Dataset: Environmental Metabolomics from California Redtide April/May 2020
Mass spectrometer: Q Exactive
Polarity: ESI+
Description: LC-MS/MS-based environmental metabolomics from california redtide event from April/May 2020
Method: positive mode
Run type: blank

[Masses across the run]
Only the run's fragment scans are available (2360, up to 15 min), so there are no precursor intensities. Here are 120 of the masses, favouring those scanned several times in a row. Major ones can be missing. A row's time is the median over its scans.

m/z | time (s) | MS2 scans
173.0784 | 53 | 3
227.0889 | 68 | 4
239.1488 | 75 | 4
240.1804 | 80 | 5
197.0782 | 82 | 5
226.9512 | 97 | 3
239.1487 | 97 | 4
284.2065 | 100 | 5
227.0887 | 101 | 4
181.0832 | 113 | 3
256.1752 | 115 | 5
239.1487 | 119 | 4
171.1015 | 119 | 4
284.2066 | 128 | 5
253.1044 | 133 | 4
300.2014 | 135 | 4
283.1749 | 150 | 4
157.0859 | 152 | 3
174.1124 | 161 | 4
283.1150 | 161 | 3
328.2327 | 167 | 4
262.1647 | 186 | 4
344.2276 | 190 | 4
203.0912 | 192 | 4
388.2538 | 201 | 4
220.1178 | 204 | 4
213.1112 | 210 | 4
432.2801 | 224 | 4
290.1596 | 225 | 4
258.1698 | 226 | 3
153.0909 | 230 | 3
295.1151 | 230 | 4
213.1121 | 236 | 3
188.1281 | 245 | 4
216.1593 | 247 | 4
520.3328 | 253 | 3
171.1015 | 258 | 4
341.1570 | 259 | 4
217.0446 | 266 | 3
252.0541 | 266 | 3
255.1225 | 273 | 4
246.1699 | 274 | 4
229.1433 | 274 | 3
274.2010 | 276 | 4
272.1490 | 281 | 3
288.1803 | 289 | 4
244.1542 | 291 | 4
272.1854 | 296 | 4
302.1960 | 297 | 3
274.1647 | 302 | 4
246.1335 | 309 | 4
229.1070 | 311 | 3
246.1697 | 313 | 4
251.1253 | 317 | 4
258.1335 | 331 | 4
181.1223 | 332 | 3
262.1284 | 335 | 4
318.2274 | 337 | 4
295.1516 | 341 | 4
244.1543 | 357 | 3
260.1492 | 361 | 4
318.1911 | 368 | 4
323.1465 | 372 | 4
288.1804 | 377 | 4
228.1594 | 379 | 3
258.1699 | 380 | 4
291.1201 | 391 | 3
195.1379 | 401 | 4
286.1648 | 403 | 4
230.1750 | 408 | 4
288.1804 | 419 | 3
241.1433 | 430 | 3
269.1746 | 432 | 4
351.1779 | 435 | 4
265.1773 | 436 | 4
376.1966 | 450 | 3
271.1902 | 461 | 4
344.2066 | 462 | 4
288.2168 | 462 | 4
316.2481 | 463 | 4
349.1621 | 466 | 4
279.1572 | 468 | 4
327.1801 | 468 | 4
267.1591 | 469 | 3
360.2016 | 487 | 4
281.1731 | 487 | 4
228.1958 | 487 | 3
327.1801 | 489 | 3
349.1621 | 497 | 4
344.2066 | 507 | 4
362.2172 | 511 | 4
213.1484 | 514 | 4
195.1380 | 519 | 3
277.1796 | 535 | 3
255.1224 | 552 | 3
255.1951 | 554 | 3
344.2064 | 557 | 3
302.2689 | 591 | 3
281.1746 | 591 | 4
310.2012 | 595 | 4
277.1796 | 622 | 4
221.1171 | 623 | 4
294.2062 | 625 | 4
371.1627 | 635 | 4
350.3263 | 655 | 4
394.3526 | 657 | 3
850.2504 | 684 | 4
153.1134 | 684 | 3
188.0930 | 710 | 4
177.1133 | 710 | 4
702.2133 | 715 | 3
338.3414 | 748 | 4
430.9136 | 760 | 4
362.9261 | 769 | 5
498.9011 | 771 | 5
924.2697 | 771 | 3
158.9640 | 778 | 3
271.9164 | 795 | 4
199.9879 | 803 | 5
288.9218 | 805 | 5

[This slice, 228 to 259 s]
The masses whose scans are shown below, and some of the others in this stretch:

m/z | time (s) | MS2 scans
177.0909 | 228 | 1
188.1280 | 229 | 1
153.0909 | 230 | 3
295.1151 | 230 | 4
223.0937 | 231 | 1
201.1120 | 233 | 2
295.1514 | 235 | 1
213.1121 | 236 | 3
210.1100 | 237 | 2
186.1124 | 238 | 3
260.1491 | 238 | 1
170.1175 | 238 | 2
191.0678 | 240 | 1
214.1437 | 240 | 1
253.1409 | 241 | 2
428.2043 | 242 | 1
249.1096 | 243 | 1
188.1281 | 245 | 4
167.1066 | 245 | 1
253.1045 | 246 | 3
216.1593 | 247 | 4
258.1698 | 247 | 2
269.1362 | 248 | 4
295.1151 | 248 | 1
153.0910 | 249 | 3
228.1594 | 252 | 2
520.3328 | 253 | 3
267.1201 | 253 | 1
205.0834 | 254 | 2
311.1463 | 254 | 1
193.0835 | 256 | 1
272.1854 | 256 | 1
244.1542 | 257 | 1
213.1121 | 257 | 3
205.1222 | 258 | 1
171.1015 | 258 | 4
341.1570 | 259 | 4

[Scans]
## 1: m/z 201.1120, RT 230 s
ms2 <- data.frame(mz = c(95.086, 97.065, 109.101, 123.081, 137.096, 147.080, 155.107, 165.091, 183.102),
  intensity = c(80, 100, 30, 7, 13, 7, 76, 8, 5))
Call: Likely formula C10H16O4 ([M+H]+, ion C10H17O4+).
Peak formulas, by exact mass:
95.086: C7H11+ (loss of C3H6O4)
97.065: C6H9O+ (loss of C4H8O3)
109.101: C8H13+ (loss of C2H4O4)
147.080: C10H11O+ (loss of 3 H2O)
155.107: C9H15O2+ (loss of CH2O2)
165.091: C10H13O2+ (loss of 2 H2O)
183.102: C10H15O3+ (loss of H2O)

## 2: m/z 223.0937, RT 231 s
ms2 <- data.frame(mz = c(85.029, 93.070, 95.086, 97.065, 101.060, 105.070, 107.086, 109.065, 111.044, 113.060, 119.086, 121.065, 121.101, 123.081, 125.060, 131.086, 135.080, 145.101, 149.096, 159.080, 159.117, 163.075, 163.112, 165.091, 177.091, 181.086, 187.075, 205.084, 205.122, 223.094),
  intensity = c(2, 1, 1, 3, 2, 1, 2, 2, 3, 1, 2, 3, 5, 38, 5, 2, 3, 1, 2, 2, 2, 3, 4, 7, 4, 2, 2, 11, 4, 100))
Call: Appears at about the same time as scan 1, and the two masses fit one molecule, C10H16O4, as [M+H]+ there and [M+Na]+ here. That would make the ion C10H16NaO4+.
Peak formulas, by exact mass:
85.029: C4H5O2+ (loss of C6H11NaO2)
97.065: C6H9O+ (loss of C4H7NaO3)
101.060: C5H9O2+ (loss of C5H7NaO2)
107.086: C8H11+ (loss of C2H5NaO4)
109.065: C7H9O+ (loss of C3H7NaO3)
111.044: C6H7O2+ (loss of C4H9NaO2)
119.086: C9H11+
121.065: C8H9O+
125.060: C7H9O2+ (loss of C3H7NaO2)
131.086: C10H11+
135.080: C9H11O+
149.096: C10H13O+
163.075: C10H11O2+
165.091: C10H13O2+
181.086: C10H13O3+
205.084: C10H14NaO3+ (loss of H2O)
223.094: precursor

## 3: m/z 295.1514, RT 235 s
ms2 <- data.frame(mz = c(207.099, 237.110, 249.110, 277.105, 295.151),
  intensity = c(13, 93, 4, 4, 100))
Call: Tentative composition C14H24NaO5+.
Peak formulas, by exact mass:
207.099: C10H16NaO3+ (loss of C4H8O2)
237.110: C11H18NaO4+ (loss of C3H6O)
249.110: C12H18NaO4+ (loss of C2H6O)
295.151: precursor

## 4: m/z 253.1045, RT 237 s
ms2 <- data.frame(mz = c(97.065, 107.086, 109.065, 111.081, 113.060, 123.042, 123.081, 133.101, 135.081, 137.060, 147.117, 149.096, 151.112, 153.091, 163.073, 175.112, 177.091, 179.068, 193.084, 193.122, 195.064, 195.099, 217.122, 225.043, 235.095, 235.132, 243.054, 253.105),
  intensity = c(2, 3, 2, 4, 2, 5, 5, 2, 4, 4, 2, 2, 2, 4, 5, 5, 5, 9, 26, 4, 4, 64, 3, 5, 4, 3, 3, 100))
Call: Tentative composition C11H18NaO5+.
Peak formulas, by exact mass:
107.086: C8H11+ (loss of C3H7NaO5)
111.081: C7H11O+ (loss of C4H7NaO4)
123.042: C5H8NaO2+ (loss of C6H10O3)
135.081: C9H11O+
137.060: C8H9O2+
153.091: C9H13O2+ (loss of C2H5NaO3)
163.073: C8H12NaO2+ (loss of C3H6O3)
177.091: C11H13O2+
179.068: C8H12NaO3+ (loss of C3H6O2)
193.084: C9H14NaO3+ (loss of C2H4O2)
195.064: C8H12NaO4+ (loss of C3H6O)
195.099: C9H16NaO3+ (loss of C2H2O2)
235.095: C11H16NaO4+ (loss of H2O)
253.105: precursor

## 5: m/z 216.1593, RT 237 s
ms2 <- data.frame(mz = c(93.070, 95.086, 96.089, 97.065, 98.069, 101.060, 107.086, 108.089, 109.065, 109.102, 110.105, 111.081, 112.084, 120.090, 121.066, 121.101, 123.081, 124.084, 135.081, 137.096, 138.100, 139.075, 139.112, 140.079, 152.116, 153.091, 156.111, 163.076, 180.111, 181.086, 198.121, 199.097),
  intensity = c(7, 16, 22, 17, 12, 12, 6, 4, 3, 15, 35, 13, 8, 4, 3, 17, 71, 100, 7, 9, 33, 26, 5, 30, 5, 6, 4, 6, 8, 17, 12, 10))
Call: Likely formula C11H18O3 ([M+NH4]+, ion C11H22NO3+). Much of the strong signal is not assigned to this ion.

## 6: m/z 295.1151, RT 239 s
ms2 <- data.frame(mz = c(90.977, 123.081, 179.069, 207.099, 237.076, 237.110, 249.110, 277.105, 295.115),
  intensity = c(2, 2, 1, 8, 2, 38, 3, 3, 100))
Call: Likely formula C13H20O6 ([M+Na]+, ion C13H20NaO6+).
Peak formulas, by exact mass:
207.099: C10H16NaO3+ (loss of C3H4O3)
237.110: C11H18NaO4+ (loss of C2H2O2)
249.110: C12H18NaO4+ (loss of CH2O2)
277.105: C13H18NaO5+ (loss of H2O)
295.115: precursor

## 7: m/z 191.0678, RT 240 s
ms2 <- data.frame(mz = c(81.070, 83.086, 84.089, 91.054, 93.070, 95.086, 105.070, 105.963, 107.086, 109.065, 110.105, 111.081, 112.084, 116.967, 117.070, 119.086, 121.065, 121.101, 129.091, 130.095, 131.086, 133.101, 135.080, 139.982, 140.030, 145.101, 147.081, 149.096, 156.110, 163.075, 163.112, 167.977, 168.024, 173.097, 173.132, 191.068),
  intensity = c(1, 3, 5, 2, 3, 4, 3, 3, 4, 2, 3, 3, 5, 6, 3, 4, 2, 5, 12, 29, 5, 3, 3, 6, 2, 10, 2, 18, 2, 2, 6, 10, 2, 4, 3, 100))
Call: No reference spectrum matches. No formula scored well. Fragments with one fitting formula: 121.065 C8H9O+, 119.086 C9H11+, 111.081 C7H11O+, 109.065 C7H9O+, 107.086 C8H11+, 105.070 C8H9+, 95.086 C7H11+, 93.070 C7H9+, 91.054 C7H7+, 83.086 C6H11+, 81.070 C6H9+.

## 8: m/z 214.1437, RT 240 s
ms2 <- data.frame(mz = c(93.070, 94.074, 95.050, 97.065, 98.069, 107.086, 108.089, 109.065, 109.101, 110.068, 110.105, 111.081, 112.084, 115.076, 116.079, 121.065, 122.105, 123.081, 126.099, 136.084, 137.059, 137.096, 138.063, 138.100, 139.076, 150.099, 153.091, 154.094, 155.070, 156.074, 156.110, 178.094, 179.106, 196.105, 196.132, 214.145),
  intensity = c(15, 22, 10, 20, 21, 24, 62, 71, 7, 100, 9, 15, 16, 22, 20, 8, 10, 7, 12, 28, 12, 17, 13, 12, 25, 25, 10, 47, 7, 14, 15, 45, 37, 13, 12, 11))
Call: Likely formula C11H16O3 ([M+NH4]+, ion C11H20NO3+). Much of the strong signal is not assigned to this ion.

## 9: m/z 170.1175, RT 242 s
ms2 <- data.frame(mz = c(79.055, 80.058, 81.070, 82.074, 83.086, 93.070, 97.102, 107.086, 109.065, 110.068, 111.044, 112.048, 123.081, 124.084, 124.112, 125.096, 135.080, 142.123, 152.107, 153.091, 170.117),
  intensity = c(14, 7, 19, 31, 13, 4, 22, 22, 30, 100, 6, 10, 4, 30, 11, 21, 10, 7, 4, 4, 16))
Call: Ion formula C9H16NO2+; adduct and structure open.
Peak formulas, by exact mass:
79.055: C6H7+ (loss of C3H9NO2)
81.070: C6H9+ (loss of C3H7NO2)
83.086: C6H11+ (loss of C3H5NO2)
93.070: C7H9+ (loss of C2H7NO2)
97.102: C7H13+ (loss of C2H3NO2)
107.086: C8H11+ (loss of CH5NO2)
109.065: C7H9O+ (loss of C2H7NO)
111.044: C6H7O2+ (loss of C3H9N)
124.112: C8H14N+ (loss of CH2O2)
125.096: C8H13O+ (loss of CH3NO)
135.080: C9H11O+ (loss of H2O + NH3)
142.123: C8H16NO+ (loss of CO)
153.091: C9H13O2+ (loss of NH3)
170.117: precursor

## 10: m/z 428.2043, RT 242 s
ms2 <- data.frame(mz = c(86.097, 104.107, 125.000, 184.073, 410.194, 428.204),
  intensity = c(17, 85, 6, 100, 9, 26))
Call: Likely the lipid LPC 9:1;O2 (C17H34NO9P, [M+H]+).
Peak formulas, by exact mass:
86.097: C5H12N+
104.107: C5H14NO+
125.000: C2H6O4P+
184.073: C5H15NO4P+
410.194: C17H33NO8P+ (loss of H2O)
428.204: precursor

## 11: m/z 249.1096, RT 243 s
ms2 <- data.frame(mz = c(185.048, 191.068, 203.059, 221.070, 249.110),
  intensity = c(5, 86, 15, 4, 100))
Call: Likely formula C12H18O4 ([M+Na]+, ion C12H18NaO4+).
Peak formulas, by exact mass:
191.068: C9H12NaO3+ (loss of C3H6O)
249.110: precursor

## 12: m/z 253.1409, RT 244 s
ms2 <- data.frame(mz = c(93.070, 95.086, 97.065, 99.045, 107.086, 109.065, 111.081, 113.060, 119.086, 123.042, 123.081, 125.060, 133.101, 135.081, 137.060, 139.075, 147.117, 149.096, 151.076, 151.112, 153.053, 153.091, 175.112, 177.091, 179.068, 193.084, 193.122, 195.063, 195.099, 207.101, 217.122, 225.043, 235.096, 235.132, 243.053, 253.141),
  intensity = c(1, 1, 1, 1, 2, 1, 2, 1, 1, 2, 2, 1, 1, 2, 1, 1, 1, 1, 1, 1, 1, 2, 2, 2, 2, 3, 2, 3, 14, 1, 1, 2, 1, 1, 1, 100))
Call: Likely formula C12H22O4 ([M+Na]+, ion C12H22NaO4+).
Peak formulas, by exact mass:
93.070: C7H9+
95.086: C7H11+ (loss of C5H11NaO4)
97.065: C6H9O+ (loss of C6H13NaO3)
99.045: C5H7O2+ (loss of C7H15NaO2)
107.086: C8H11+
109.065: C7H9O+
111.081: C7H11O+ (loss of C5H11NaO3)
113.060: C6H9O2+ (loss of C6H13NaO2)
119.086: C9H11+
123.042: C5H8NaO2+ (loss of C7H14O2)
125.060: C7H9O2+
133.101: C10H13+
135.081: C9H11O+
137.060: C8H9O2+
139.075: C8H11O2+
147.117: C11H15+
149.096: C10H13O+
151.076: C9H11O2+
151.112: C10H15O+
153.053: C6H10NaO3+ (loss of C6H12O)
153.091: C9H13O2+
175.112: C12H15O+
179.068: C8H12NaO3+ (loss of C4H10O)
193.084: C9H14NaO3+ (loss of C3H8O)
193.122: C12H17O2+
195.063: C8H12NaO4+ (loss of C4H10)
195.099: C9H16NaO3+ (loss of C3H6O)
207.101: C10H16NaO3+ (loss of C2H6O)
253.141: precursor

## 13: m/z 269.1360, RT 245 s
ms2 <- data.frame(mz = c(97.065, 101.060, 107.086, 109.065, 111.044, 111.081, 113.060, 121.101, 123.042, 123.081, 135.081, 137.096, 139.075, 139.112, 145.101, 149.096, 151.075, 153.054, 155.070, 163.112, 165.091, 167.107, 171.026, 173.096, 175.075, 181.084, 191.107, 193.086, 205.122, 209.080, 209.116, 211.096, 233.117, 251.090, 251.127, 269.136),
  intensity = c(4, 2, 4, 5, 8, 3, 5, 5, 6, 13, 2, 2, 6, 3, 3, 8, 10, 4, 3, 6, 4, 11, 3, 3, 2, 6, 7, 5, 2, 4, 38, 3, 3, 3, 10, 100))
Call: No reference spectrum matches. No formula scored well. Precursor loses H2O to 251.127, C2H4O2 to 209.116. Fragments with one fitting formula: 113.060 C6H9O2+, 111.081 C7H11O+, 107.086 C8H11+, 101.060 C5H9O2+, 97.065 C6H9O+.

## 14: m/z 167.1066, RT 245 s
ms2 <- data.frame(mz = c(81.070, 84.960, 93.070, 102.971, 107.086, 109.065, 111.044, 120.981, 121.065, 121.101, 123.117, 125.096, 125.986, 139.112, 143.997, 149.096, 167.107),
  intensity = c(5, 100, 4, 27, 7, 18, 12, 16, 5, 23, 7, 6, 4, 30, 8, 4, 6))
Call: Ion formula C10H15O2+; adduct and structure open. Much of the strong signal is not assigned to this ion.

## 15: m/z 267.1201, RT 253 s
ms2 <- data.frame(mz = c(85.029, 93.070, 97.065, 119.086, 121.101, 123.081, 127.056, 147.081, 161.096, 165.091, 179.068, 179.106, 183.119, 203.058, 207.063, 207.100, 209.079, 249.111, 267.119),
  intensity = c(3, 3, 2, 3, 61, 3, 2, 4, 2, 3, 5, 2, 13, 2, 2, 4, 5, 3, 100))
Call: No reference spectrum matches. Candidate ion formulas, none certain: C12H20NaO5+, score 0.11.

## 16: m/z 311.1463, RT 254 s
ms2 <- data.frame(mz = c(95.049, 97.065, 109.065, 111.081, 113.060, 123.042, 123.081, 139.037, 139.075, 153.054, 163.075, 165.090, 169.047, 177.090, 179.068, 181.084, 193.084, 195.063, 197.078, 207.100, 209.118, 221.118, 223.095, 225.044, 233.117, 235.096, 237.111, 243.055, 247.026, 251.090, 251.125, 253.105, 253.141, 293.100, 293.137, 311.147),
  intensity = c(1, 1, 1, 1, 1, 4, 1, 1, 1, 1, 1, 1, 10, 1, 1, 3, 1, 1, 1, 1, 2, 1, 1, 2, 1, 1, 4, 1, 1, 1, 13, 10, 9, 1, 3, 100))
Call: Likely formula C14H24O6 ([M+Na]+, ion C14H24NaO6+).
Peak formulas, by exact mass:
95.049: C6H7O+
97.065: C6H9O+
109.065: C7H9O+
111.081: C7H11O+
113.060: C6H9O2+ (loss of C8H15NaO4)
123.042: C5H8NaO2+ (loss of C9H16O4)
139.037: C5H8NaO3+ (loss of C9H16O3)
139.075: C8H11O2+ (loss of C6H13NaO4)
153.054: C6H10NaO3+ (loss of C8H14O3)
165.090: C8H14NaO2+ (loss of C6H10O4)
169.047: C6H10NaO4+ (loss of C8H14O2)
179.068: C8H12NaO3+ (loss of C6H12O3)
181.084: C8H14NaO3+ (loss of C6H10O3)
193.084: C9H14NaO3+ (loss of C5H10O3)
195.063: C8H12NaO4+ (loss of C6H12O2)
197.078: C8H14NaO4+ (loss of C6H10O2)
207.100: C10H16NaO3+ (loss of C4H8O3)
209.118: C12H17O3+
221.118: C13H17O3+
223.095: C10H16NaO4+ (loss of C4H8O2)
237.111: C11H18NaO4+ (loss of C3H6O2)
251.090: C11H16NaO5+ (loss of C3H8O)
251.125: C12H20NaO4+ (loss of C2H4O2)
253.105: C11H18NaO5+ (loss of C3H6O)
253.141: C12H22NaO4+ (loss of C2H2O2)
293.137: C14H22NaO5+ (loss of H2O)
311.147: precursor

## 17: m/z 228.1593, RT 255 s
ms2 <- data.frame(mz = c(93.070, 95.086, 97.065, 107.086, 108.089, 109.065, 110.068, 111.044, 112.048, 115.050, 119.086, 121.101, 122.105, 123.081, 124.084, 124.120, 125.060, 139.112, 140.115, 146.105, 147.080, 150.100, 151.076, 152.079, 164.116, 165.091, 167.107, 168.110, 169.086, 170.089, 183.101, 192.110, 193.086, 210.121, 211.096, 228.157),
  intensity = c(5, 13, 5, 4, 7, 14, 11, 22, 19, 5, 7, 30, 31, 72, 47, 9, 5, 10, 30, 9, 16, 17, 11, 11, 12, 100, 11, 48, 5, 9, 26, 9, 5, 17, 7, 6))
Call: Tentative composition C12H22NO3+.
Peak formulas, by exact mass:
93.070: C7H9+ (loss of C5H13NO3)
95.086: C7H11+ (loss of C5H11NO3)
97.065: C6H9O+ (loss of C6H13NO2)
107.086: C8H11+ (loss of C4H11NO3)
109.065: C7H9O+ (loss of C5H13NO2)
111.044: C6H7O2+ (loss of C6H15NO)
119.086: C9H11+
125.060: C7H9O2+ (loss of C5H13NO)
139.112: C9H15O+ (loss of C3H7NO2)
147.080: C10H11O+
151.076: C9H11O2+
165.091: C10H13O2+
167.107: C10H15O2+ (loss of C2H7NO)
169.086: C9H13O3+ (loss of C3H9N)

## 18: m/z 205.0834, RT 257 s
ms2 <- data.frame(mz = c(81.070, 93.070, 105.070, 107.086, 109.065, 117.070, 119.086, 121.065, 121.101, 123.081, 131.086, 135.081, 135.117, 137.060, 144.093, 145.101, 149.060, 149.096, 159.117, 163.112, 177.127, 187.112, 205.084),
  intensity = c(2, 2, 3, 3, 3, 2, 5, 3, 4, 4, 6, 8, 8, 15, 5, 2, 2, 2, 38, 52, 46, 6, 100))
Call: Tentative composition C10H14NaO3+. This ion alone may not settle the call.

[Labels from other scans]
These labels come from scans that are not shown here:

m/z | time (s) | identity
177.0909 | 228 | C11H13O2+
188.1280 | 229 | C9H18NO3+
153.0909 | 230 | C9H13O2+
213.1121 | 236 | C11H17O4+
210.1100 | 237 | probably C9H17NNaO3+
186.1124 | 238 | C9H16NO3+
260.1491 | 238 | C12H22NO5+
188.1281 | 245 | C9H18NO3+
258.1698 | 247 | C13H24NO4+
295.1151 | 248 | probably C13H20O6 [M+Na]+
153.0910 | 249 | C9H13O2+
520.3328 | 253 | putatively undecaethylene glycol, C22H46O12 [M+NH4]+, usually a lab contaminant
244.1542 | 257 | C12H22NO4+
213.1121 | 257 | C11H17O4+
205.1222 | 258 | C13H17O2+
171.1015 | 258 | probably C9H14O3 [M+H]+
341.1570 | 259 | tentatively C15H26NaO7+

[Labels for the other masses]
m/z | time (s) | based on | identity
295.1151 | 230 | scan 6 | probably C13H20O6 [M+Na]+
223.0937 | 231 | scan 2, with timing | probably [M+Na]+ of the molecule that gives 201.1120 (C10H16O4)
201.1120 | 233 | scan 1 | probably C10H16O4 [M+H]+
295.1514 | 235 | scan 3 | tentatively C14H24NaO5+
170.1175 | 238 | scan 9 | C9H16NO2+
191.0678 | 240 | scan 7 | unknown
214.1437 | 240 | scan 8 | probably C11H16O3 [M+NH4]+ (the spectrum may be mixed)
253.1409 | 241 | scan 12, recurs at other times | probably C12H22O4 [M+Na]+ (perhaps background, or a peak's tail)
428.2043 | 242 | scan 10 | likely LPC 9:1;O2, C17H34NO9P [M+H]+
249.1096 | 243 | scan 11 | probably C12H18O4 [M+Na]+
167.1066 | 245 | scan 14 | probably C10H15O2+ (the spectrum may be mixed)
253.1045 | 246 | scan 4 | tentatively C11H18NaO5+
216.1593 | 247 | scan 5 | probably C11H18O3 [M+NH4]+ (the spectrum may be mixed)
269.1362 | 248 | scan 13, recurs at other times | unknown (perhaps background, or a peak's tail)
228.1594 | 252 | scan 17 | tentatively C12H22NO3+
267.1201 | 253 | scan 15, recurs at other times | unknown (perhaps background, or a peak's tail)
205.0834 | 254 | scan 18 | tentatively C10H14NaO3+
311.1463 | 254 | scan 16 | probably C14H24O6 [M+Na]+
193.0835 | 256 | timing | probably [M+Na]+ of the molecule that gives 171.1015 (C9H14O3)
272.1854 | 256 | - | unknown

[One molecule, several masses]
- At 233 s, 2 masses probably come from one molecule, C10H16O4: 201.1120 [M+H]+ and 223.0937 [M+Na]+.
- At 258 s, 2 masses probably come from one molecule, C9H14O3: 171.1015 [M+H]+ and 193.0835 [M+Na]+.